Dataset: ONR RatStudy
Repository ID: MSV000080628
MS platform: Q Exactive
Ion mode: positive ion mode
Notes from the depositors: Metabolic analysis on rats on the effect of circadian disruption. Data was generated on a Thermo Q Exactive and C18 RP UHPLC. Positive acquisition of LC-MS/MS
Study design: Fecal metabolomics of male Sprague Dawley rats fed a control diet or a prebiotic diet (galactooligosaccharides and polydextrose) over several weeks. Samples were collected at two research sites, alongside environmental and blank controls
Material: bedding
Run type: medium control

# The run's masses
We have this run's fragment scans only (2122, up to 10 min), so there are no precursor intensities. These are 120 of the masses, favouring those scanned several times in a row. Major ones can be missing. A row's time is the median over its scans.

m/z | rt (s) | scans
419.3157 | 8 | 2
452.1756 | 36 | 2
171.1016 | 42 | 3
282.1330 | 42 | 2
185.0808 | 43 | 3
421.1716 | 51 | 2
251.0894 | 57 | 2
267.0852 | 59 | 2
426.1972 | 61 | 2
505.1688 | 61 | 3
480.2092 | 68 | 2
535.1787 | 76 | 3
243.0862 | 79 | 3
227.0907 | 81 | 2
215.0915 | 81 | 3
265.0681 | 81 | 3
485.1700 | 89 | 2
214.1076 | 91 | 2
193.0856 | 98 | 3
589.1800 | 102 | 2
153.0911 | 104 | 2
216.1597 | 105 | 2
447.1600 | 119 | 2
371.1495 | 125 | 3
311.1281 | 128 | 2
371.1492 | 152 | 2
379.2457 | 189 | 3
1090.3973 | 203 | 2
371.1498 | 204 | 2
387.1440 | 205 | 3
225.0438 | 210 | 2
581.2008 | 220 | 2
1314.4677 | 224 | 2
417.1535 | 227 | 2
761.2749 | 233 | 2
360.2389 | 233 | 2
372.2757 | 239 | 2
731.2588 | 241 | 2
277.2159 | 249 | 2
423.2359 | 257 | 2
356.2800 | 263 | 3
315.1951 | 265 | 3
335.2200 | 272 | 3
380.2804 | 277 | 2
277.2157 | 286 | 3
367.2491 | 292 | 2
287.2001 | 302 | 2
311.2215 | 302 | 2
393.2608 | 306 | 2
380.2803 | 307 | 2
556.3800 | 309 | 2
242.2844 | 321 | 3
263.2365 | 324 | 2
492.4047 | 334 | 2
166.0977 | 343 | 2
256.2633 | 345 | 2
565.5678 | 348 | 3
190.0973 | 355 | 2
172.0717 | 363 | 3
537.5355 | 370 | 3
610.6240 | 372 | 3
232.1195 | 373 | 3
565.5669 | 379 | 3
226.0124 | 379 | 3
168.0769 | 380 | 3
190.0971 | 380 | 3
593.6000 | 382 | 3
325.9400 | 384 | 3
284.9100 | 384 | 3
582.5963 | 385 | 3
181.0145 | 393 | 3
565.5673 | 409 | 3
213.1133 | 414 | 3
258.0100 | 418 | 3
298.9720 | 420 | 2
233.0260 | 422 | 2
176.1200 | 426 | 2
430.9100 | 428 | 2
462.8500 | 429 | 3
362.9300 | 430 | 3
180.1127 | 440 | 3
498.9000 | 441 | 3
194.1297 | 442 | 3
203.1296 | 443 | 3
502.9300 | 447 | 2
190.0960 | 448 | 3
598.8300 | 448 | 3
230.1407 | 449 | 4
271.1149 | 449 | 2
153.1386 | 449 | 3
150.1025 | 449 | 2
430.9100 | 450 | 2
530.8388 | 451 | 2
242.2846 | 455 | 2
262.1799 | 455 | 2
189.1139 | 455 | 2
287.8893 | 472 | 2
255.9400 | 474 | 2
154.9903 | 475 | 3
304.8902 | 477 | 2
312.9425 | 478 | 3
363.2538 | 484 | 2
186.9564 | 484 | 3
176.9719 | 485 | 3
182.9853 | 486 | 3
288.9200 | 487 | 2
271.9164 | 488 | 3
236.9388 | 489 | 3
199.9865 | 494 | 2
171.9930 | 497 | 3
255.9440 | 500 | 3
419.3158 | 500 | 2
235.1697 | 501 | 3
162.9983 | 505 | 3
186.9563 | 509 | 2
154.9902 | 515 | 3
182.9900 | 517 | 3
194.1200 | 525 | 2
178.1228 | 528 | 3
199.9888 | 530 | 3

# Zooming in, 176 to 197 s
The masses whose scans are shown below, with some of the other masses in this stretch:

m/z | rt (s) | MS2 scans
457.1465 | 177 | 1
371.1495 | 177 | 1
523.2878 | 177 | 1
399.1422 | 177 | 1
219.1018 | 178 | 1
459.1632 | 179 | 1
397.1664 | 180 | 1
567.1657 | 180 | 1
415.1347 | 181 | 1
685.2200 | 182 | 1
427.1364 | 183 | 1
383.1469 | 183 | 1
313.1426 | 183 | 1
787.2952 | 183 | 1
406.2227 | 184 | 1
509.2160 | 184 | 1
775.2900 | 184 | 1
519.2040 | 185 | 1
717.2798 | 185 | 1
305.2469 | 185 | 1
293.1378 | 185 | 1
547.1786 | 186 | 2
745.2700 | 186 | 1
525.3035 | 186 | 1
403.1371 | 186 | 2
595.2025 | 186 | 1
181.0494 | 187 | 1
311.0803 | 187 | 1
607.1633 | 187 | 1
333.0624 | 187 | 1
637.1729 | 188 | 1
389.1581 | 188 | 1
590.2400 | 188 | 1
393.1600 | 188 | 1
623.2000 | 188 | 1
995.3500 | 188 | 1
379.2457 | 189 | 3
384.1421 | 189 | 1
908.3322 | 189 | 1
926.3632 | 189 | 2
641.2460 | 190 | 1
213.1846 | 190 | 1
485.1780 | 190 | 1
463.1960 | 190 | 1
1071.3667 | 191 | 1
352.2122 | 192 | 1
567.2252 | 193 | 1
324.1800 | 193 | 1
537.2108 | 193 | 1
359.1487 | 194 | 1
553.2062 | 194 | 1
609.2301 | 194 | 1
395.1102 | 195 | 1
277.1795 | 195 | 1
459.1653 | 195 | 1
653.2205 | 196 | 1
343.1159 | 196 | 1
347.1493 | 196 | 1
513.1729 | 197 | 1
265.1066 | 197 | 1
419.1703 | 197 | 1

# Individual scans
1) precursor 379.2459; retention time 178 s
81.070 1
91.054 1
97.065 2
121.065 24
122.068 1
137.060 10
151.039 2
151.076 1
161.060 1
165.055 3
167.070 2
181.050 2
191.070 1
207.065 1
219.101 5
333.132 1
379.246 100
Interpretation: Low-mass fragments fit 81.070 C6H9+. Formula candidates: C22H35O5+ 0.17. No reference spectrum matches.

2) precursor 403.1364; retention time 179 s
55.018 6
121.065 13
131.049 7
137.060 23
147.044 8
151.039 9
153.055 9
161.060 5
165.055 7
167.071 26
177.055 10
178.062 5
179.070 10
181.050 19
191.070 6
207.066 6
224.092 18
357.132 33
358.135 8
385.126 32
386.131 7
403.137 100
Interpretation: The ion is C19H24NaO8+. Estimated probability 0.90.
Peak formulas, by exact mass: 55.018 C3H3O+; 121.065 C8H9O+; 131.049 C9H7O+; 137.060 C8H9O2+; 147.044 C9H7O2+; 151.039 C8H7O3+; 153.055 C8H9O3+; 161.060 C10H9O2+; 165.055 C9H9O3+; 167.071 C9H11O3+; 177.055 C10H9O3+; 178.062 C10H10O3+•; 179.070 C10H11O3+; 181.050 C9H9O4+; 191.070 C11H11O3+; 207.066 C11H11O4+; 357.132 C18H22NaO6+ (CH2O2 lost); 385.126 C19H22NaO7+ (H2O lost); 403.137 precursor

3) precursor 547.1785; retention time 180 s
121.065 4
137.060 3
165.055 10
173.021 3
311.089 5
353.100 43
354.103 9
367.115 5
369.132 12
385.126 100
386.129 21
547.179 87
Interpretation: Likely formula C25H32O12 ([M+Na]+, ion C25H32NaO12+). Estimated probability 0.96. Likely class: Prenol lipids.
Ranked candidates for C25H32O12 [M+Na]+: Ligstroside, CC=C1C(OC2OC(CO)C(O)C(O)C2O)OC=C(C(=O)OC)C1CC(=O)OCCc1ccc(O)cc1 0.50; CC=C1C(OC2OC(CO)C(O)C(O)C2O)OC=C(C(=O)OC)C1CC(=O)Oc1ccccc1CCO 0.04; other 0.46
Peak formulas, by exact mass: 121.065 C8H9O+; 165.055 C9H9O3+; 311.089 C16H16NaO5+; 353.100 C18H18NaO6+; 367.115 C19H20NaO6+; 385.126 C19H22NaO7+; 547.179 precursor

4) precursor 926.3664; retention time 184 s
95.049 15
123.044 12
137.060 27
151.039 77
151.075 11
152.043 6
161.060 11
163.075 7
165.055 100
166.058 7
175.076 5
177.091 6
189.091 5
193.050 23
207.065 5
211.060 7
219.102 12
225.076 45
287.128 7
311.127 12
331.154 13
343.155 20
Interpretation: Tentatively CC=C1C(OC2OC(CO)C(O)C(O)C2O)OC=C(C(=O)OC)C1CC(=O)OCC1OC(Oc2ccc(C3Oc4c(OC)cc(CCCO)cc4C3CO)cc2OC)C(O)C(O)C1O or a related isomer (C43H56O21, [M+NH4]+). Estimated probability 0.50.
Ranked candidates for C43H56O21 [M+NH4]+: CC=C1C(OC2OC(CO)C(O)C(O)C2O)OC=C(C(=O)OC)C1CC(=O)OCC1OC(Oc2ccc(C3Oc4c(OC)cc(CCCO)cc4C3CO)cc2OC)C(O)C(O)C1O 0.13; other 0.87
Peak formulas, by exact mass: 95.049 C6H7O+; 123.044 C7H7O2+; 137.060 C8H9O2+; 151.039 C8H7O3+; 151.075 C9H11O2+; 161.060 C10H9O2+; 163.075 C10H11O2+; 165.055 C9H9O3+; 175.076 C11H11O2+; 177.091 C11H13O2+; 189.091 C12H13O2+; 193.050 C10H9O4+; 207.065 C11H11O4+; 211.060 C10H11O5+; 219.102 C13H15O3+; 225.076 C11H13O5+; 287.128 C17H19O4+; 311.127 C19H19O4+; 331.154 C19H23O5+; 343.155 C20H23O5+

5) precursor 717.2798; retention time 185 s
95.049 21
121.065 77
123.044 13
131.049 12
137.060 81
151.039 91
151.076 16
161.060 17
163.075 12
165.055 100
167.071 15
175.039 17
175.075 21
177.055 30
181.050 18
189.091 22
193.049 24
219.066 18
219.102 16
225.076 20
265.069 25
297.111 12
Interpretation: Low-mass fragments fit 123.044 C7H7O2+. No confident formula. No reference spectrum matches.

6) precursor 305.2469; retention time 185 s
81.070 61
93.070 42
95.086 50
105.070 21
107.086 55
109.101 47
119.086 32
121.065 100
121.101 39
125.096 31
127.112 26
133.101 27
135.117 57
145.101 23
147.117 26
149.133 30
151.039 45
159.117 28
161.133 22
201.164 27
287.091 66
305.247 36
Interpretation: The ion is C20H33O2+. Estimated probability 1.00.
Peak formulas, by exact mass: 81.070 C6H9+; 93.070 C7H9+; 95.086 C7H11+; 105.070 C8H9+; 107.086 C8H11+; 109.101 C8H13+; 119.086 C9H11+; 121.065 C8H9O+; 121.101 C9H13+; 125.096 C8H13O+; 127.112 C8H15O+; 133.101 C10H13+; 135.117 C10H15+; 145.101 C11H13+; 147.117 C11H15+; 149.133 C11H17+; 159.117 C12H15+; 161.133 C12H17+; 201.164 C15H21+; 305.247 precursor

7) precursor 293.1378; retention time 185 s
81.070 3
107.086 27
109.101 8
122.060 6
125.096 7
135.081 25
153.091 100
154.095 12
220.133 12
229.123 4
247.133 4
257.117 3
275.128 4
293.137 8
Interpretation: Likely formula C16H20O5 ([M+H]+, ion C16H21O5+). Estimated probability 0.87.
Peak formulas, by exact mass: 107.086 C8H11+; 109.101 C8H13+; 125.096 C8H13O+; 135.081 C9H11O+; 153.091 C9H13O2+; 229.123 C15H17O2+ (CH2O2 + H2O lost); 247.133 C15H19O3+ (CH2O2 lost); 293.137 precursor

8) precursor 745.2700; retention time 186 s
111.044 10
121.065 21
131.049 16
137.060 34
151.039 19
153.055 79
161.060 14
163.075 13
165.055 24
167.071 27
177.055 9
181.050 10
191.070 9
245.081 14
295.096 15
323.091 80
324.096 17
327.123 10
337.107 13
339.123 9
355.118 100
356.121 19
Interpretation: Likely formula C37H44O16 ([M+H]+, ion C37H45O16+). Estimated probability 0.85.
Peak formulas, by exact mass: 111.044 C6H7O2+; 121.065 C8H9O+; 131.049 C9H7O+; 137.060 C8H9O2+; 151.039 C8H7O3+; 153.055 C8H9O3+; 161.060 C10H9O2+; 163.075 C10H11O2+; 165.055 C9H9O3+; 167.071 C9H11O3+; 177.055 C10H9O3+; 181.050 C9H9O4+; 191.070 C11H11O3+; 245.081 C14H13O4+; 295.096 C18H15O4+; 323.091 C19H15O5+; 327.123 C19H19O5+; 337.107 C20H17O5+; 339.123 C20H19O5+; 355.118 C20H19O6+

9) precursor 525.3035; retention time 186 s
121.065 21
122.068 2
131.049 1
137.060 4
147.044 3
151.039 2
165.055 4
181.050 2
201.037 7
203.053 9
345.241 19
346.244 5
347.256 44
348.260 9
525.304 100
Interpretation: Likely formula C26H46O9 ([M+Na]+, ion C26H46NaO9+). Estimated probability 0.97.
Peak formulas, by exact mass: 121.065 C8H9O+; 137.060 C8H9O2+; 147.044 C9H7O2+; 151.039 C8H7O3+; 165.055 C9H9O3+; 201.037 C6H10NaO6+; 203.053 C6H12NaO6+; 345.241 C20H34NaO3+; 347.256 C20H36NaO3+; 525.304 precursor

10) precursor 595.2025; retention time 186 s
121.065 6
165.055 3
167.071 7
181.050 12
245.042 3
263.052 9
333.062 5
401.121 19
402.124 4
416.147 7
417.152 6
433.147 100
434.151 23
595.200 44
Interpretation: Likely formula C26H36O14 ([M+Na]+, ion C26H36NaO14+). Estimated probability 0.96.
Peak formulas, by exact mass: 121.065 C8H9O+; 167.071 C9H11O3+; 181.050 C9H9O4+; 263.052 C11H12NaO6+; 333.062 C16H13O8+; 401.121 C19H22NaO8+; 417.152 C20H26NaO8+; 433.147 C20H26NaO9+; 595.200 precursor

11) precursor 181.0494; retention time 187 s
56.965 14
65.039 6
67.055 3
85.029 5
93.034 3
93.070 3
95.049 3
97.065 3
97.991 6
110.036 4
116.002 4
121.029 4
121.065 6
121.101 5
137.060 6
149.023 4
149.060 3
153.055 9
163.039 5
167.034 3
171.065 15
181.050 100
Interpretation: The ion is C9H9O4+. May be an in-source fragment. Estimated probability 0.99.
Peak formulas, by exact mass: 65.039 C5H5+; 67.055 C5H7+; 85.029 C4H5O2+ (C5H4O2 lost); 93.034 C6H5O+ (C3H4O3 lost); 93.070 C7H9+ (C2O4 lost); 95.049 C6H7O+ (C3H2O3 lost); 97.065 C6H9O+ (C3O3 lost); 110.036 C6H6O2+•; 121.029 C7H5O2+ (C2H4O2 lost); 137.060 C8H9O2+ (CO2 lost); 149.023 C8H5O3+ (CH4O lost); 153.055 C8H9O3+ (CO lost); 163.039 C9H7O3+ (H2O lost); 167.034 C8H7O4+ (CH2 lost); 181.050 precursor

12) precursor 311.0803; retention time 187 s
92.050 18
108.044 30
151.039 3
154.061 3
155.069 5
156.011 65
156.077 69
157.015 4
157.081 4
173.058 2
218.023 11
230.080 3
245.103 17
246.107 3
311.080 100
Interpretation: [M+H]+, C12H14N4O4S, COc1cc(NS(=O)(=O)c2ccc(N)cc2)nc(OC)n1, Sulfadimethoxine [level 2] The spectrum does not separate it from Sulfadoxine (COc1ncnc(NS(=O)(=O)c2ccc(N)cc2)c1OC). (Benzene and substituted derivatives).
Peak formulas, by exact mass: 92.050 C6H6N+; 108.044 C6H6NO+; 154.061 C6H8N3O2+; 156.011 C6H6NO2S+; 156.077 C6H10N3O2+; 218.023 C6H8N3O4S+ (C6H7N lost); 245.103 C12H13N4O2+ (H2O2S lost); 311.080 precursor

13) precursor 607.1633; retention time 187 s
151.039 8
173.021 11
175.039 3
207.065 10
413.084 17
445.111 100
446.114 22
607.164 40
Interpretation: Likely formula C26H32O15 ([M+Na]+, ion C26H32NaO15+). Estimated probability 1.00.
Ranked candidates for C26H32O15 [M+Na]+: COC(=O)C1=COC(OC2OC(CO)C(O)C(O)C2O)C2C(CO)C(O)C(OC(=O)C=Cc3ccc(O)c(O)c3)C12 0.06; COC(=O)C1=COC(OC2OC(OC)C(O)C(O)C2O)C2C(CO)C(O)C(OC(=O)C=Cc3ccc(O)c(O)c3)C12 0.05; other 0.89
Peak formulas, by exact mass: 151.039 C8H7O3+; 173.021 C8H6NaO3+; 207.065 C11H11O4+; 413.084 C19H18NaO9+; 445.111 C20H22NaO10+; 607.164 precursor

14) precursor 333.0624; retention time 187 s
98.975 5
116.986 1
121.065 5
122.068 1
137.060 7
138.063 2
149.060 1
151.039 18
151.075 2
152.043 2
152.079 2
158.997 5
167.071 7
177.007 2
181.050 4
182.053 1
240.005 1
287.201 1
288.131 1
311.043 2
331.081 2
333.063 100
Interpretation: Elutes with scan 12, and the two masses fit one molecule, C12H14N4O4S, as [M+H]+ there and [M+Na]+ here. [M+Na]+ of C12H14N4O4S, probably Sulfadimethoxine, COc1cc(NS(=O)(=O)c2ccc(N)cc2)nc(OC)n1. Estimated probability 0.74. Likely class: Benzene and substituted derivatives. This ion alone may not settle the call.
Peak formulas, by exact mass: 98.975 H3O4S+; 121.065 C8H9O+; 137.060 C8H9O2+; 149.060 C9H9O2+; 151.039 C8H7O3+; 151.075 C9H11O2+; 167.071 C9H11O3+; 181.050 C9H9O4+; 240.005 C6H7N3NaO4S+ (C6H7N lost); 333.063 precursor

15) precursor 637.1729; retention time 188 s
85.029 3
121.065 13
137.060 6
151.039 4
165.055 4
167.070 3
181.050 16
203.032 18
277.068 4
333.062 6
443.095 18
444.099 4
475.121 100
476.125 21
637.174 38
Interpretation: Likely formula C27H34O16 ([M+Na]+, ion C27H34NaO16+). Estimated probability 0.98.
Peak formulas, by exact mass: 121.065 C8H9O+; 137.060 C8H9O2+; 181.050 C9H9O4+; 203.032 C9H8NaO4+; 277.068 C12H14NaO6+; 333.062 C16H13O8+; 443.095 C20H20NaO10+; 475.121 C21H24NaO11+; 637.174 precursor

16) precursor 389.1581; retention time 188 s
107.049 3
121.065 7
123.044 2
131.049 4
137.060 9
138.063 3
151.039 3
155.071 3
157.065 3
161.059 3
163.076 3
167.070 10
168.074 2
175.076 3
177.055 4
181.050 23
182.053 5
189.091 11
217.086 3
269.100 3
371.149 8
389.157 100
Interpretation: Likely formula C21H24O7 ([M+H]+, ion C21H25O7+). Estimated probability 0.95.
Ranked candidates for C21H24O7 [M+H]+: COc1cc(CC2COCC2C(=O)c2cc(OC)c(O)c(OC)c2)ccc1O (in silico) 0.07; Medioresil, COc1cc(C2OCC3C(c4cc(OC)c(O)c(OC)c4)OCC23)ccc1O 0.06; other 0.87
Peak formulas, by exact mass: 107.049 C7H7O+; 121.065 C8H9O+; 123.044 C7H7O2+; 131.049 C9H7O+; 137.060 C8H9O2+; 151.039 C8H7O3+; 155.071 C8H11O3+; 157.065 C11H9O+; 161.059 C10H9O2+; 163.076 C10H11O2+; 167.070 C9H11O3+; 175.076 C11H11O2+; 177.055 C10H9O3+; 181.050 C9H9O4+; 189.091 C12H13O2+; 217.086 C13H13O3+; 371.149 C21H23O6+ (H2O lost); 389.157 precursor

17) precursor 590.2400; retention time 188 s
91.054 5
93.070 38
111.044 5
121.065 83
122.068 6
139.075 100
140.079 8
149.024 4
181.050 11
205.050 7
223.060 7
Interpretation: Likely formula C26H36O14 ([M+NH4]+, ion C26H40NO14+). Estimated probability 0.99.
Peak formulas, by exact mass: 91.054 C7H7+; 93.070 C7H9+; 111.044 C6H7O2+; 121.065 C8H9O+; 139.075 C8H11O2+; 181.050 C9H9O4+; 205.050 C11H9O4+; 223.060 C11H11O5+

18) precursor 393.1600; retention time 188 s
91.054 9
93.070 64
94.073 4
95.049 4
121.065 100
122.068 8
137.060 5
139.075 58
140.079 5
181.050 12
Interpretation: Low-mass fragments fit 93.070 C7H9+, 91.054 C7H7+. No confident formula. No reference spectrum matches.

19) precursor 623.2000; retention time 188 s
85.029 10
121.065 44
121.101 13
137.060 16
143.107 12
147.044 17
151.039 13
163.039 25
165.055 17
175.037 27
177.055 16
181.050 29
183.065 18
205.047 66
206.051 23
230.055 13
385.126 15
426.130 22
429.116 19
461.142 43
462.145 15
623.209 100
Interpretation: Low-mass fragments fit 121.101 C9H13+, 85.029 C4H5O2+. No confident formula. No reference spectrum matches.

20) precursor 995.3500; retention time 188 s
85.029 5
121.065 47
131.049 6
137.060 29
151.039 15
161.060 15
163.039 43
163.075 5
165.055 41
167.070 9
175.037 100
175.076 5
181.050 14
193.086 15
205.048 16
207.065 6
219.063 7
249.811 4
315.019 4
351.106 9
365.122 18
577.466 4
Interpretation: Low-mass fragments fit 121.065 C8H9O+, 85.029 C4H5O2+. No confident formula. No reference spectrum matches.

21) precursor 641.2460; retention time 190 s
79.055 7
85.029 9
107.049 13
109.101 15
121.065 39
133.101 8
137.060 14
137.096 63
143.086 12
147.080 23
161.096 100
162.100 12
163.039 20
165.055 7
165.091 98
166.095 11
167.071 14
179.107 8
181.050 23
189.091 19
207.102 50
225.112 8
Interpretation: The ion is C30H41O15+. Estimated probability 0.96.
Peak formulas, by exact mass: 79.055 C6H7+; 85.029 C4H5O2+; 107.049 C7H7O+; 109.101 C8H13+; 121.065 C8H9O+; 133.101 C10H13+; 137.060 C8H9O2+; 137.096 C9H13O+; 143.086 C11H11+; 147.080 C10H11O+; 161.096 C11H13O+; 163.039 C9H7O3+; 165.055 C9H9O3+; 165.091 C10H13O2+; 167.071 C9H11O3+; 179.107 C11H15O2+; 181.050 C9H9O4+; 189.091 C12H13O2+; 207.102 C12H15O3+; 225.112 C12H17O4+

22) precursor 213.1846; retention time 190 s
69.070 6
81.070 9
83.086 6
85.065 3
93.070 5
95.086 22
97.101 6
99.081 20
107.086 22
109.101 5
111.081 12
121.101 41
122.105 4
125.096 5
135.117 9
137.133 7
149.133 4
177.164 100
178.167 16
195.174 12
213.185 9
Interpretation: Likely formula C13H24O2 ([M+H]+, ion C13H25O2+). Estimated probability 0.87.
Peak formulas, by exact mass: 69.070 C5H9+; 81.070 C6H9+; 83.086 C6H11+; 93.070 C7H9+; 95.086 C7H11+; 97.101 C7H13+; 99.081 C6H11O+; 107.086 C8H11+; 109.101 C8H13+; 111.081 C7H11O+; 125.096 C8H13O+ (C5H12O lost); 135.117 C10H15+; 137.133 C10H17+ (C3H8O2 lost); 149.133 C11H17+; 177.164 C13H21+ (2 H2O lost); 195.174 C13H23O+ (H2O lost); 213.185 precursor

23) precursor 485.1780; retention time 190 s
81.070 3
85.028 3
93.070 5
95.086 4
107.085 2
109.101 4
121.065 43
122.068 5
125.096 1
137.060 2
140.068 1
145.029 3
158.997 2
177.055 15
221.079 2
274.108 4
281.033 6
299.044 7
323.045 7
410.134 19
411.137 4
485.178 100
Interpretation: Likely formula C24H30O9 ([M+Na]+, ion C24H30NaO9+). Estimated probability 0.81.
Peak formulas, by exact mass: 81.070 C6H9+; 85.028 C4H5O2+; 93.070 C7H9+; 95.086 C7H11+; 107.085 C8H11+; 109.101 C8H13+; 121.065 C8H9O+; 145.029 C9H5O2+; 177.055 C10H9O3+; 221.079 C10H14NaO4+; 485.178 precursor

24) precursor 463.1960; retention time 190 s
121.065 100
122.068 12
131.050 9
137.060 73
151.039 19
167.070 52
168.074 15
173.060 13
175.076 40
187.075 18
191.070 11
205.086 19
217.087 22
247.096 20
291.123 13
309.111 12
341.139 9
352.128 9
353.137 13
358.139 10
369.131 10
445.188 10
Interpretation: Comes out with scan 23, and the two masses fit one molecule, C24H30O9, as [M+Na]+ there and [M+H]+ here. That would make the ion C24H31O9+.
Peak formulas, by exact mass: 121.065 C8H9O+; 131.050 C9H7O+; 137.060 C8H9O2+; 151.039 C8H7O3+; 167.070 C9H11O3+; 173.060 C11H9O2+; 175.076 C11H11O2+; 187.075 C12H11O2+; 191.070 C11H11O3+; 205.086 C12H13O3+; 217.087 C13H13O3+; 247.096 C14H15O4+; 291.123 C16H19O5+; 341.139 C20H21O5+; 353.137 C21H21O5+; 445.188 C24H29O8+ (H2O lost)

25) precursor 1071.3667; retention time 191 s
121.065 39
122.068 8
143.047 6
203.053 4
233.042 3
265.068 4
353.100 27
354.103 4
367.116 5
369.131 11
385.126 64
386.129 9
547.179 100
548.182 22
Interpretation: Likely formula C25H32O12 ([2M+Na]+, ion C50H64NaO24+). Estimated probability 0.91. Likely class: Prenol lipids. This ion alone may not settle the call.
Peak formulas, by exact mass: 121.065 C8H9O+; 143.047 C8H8NaO+; 353.100 C18H18NaO6+; 369.131 C19H22NaO6+; 385.126 C19H22NaO7+

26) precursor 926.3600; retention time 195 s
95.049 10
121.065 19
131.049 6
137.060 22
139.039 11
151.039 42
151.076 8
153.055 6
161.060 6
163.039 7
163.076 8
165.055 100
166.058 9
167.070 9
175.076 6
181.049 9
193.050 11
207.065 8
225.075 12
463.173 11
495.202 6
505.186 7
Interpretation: Likely formula C43H56O21 ([M+NH4]+, ion C43H60NO21+). Estimated probability 0.84.
Ranked candidates for C43H56O21 [M+NH4]+: CC=C1C(OC2OC(CO)C(O)C(O)C2O)OC=C(C(=O)OC)C1CC(=O)OCC1OC(Oc2ccc(C3Oc4c(OC)cc(CCCO)cc4C3CO)cc2OC)C(O)C(O)C1O 0.13; CC=C1C(OC2OC(CO)C(O)C(O)C2O)OC=C(C(=O)OC)C1CC(=O)OCCCc1cc(OC)c2c(c1)C(CO)C(c1ccc(OC3OC(CO)C(O)C(O)C3O)c(OC)c1)O2 0.05; other 0.82
Peak formulas, by exact mass: 95.049 C6H7O+; 121.065 C8H9O+; 131.049 C9H7O+; 137.060 C8H9O2+; 139.039 C7H7O3+; 151.039 C8H7O3+; 151.076 C9H11O2+; 153.055 C8H9O3+; 161.060 C10H9O2+; 163.039 C9H7O3+; 163.076 C10H11O2+; 165.055 C9H9O3+; 167.070 C9H11O3+; 175.076 C11H11O2+; 181.049 C9H9O4+; 193.050 C10H9O4+; 207.065 C11H11O4+; 225.075 C11H13O5+; 463.173 C27H27O7+; 495.202 C28H31O8+; 505.186 C29H29O8+

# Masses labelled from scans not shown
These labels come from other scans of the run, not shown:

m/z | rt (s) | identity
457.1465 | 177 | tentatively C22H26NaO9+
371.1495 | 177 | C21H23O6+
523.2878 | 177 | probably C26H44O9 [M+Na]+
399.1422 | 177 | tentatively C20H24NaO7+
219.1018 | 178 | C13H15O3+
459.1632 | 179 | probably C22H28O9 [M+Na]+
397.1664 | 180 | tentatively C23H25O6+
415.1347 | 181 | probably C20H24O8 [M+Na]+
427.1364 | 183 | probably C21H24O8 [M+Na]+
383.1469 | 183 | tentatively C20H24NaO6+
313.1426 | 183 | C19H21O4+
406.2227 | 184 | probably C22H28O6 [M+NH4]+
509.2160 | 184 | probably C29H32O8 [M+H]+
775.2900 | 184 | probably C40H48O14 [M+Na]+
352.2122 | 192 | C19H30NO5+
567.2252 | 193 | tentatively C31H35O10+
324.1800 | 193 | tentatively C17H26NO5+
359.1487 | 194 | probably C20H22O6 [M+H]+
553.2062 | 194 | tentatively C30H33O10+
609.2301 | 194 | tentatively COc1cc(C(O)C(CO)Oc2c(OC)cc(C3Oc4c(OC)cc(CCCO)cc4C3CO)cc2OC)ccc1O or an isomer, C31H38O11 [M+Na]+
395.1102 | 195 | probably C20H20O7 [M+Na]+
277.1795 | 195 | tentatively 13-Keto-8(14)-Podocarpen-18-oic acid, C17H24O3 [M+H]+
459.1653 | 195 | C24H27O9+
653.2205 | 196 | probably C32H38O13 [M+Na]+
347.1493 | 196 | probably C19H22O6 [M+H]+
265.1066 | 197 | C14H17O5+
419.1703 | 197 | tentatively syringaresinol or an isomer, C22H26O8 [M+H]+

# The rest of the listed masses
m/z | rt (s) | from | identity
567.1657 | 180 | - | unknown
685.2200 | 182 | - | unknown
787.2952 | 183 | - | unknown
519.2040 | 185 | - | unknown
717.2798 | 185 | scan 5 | unknown
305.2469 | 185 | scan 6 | C20H33O2+
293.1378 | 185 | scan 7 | probably C16H20O5 [M+H]+
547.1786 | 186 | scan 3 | probably C25H32O12 [M+Na]+
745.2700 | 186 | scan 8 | probably C37H44O16 [M+H]+
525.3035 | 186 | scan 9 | probably C26H46O9 [M+Na]+
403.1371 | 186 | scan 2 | C19H24NaO8+
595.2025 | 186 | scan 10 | probably C26H36O14 [M+Na]+
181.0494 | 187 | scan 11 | C9H9O4+
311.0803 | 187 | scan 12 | putatively Sulfadimethoxine or an isomer, C12H14N4O4S [M+H]+, often an added standard
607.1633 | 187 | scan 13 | probably C26H32O15 [M+Na]+
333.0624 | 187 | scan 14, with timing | probably [M+Na]+ of the molecule that gives 311.0803 (putatively Sulfadimethoxine or an isomer), often an added standard
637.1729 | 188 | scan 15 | probably C27H34O16 [M+Na]+
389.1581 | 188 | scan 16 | probably C21H24O7 [M+H]+
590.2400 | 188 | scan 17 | probably C26H36O14 [M+NH4]+
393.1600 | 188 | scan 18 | unknown
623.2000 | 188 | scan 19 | unknown
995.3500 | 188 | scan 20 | unknown
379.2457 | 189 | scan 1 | unknown
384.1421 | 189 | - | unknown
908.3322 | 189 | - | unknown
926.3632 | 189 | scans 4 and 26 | tentatively CC=C1C(OC2OC(CO)C(O)C(O)C2O)OC=C(C(=O)OC)C1CC(=O)OCC1OC(Oc2ccc(C3Oc4c(OC)cc(CCCO)cc4C3CO)cc2OC)C(O)C(O)C1O or an isomer, C43H56O21 [M+NH4]+
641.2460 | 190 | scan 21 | C30H41O15+
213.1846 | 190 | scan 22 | probably C13H24O2 [M+H]+
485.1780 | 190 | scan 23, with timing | probably [M+Na]+ of the molecule that gives 463.1960 (C24H30O9)
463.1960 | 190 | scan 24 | probably C24H30O9 [M+H]+
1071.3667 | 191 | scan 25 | probably C25H32O12 [2M+Na]+
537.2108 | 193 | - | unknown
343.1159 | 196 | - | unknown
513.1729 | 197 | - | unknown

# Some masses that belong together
- At 187 s, 2 masses probably come from one molecule, putatively Sulfadimethoxine or an isomer (C12H14N4O4S), often an added standard: 311.0803 [M+H]+ and 333.0624 [M+Na]+.
- At 190 s, 2 masses probably come from one molecule, C24H30O9: 463.1960 [M+H]+ and 485.1780 [M+Na]+.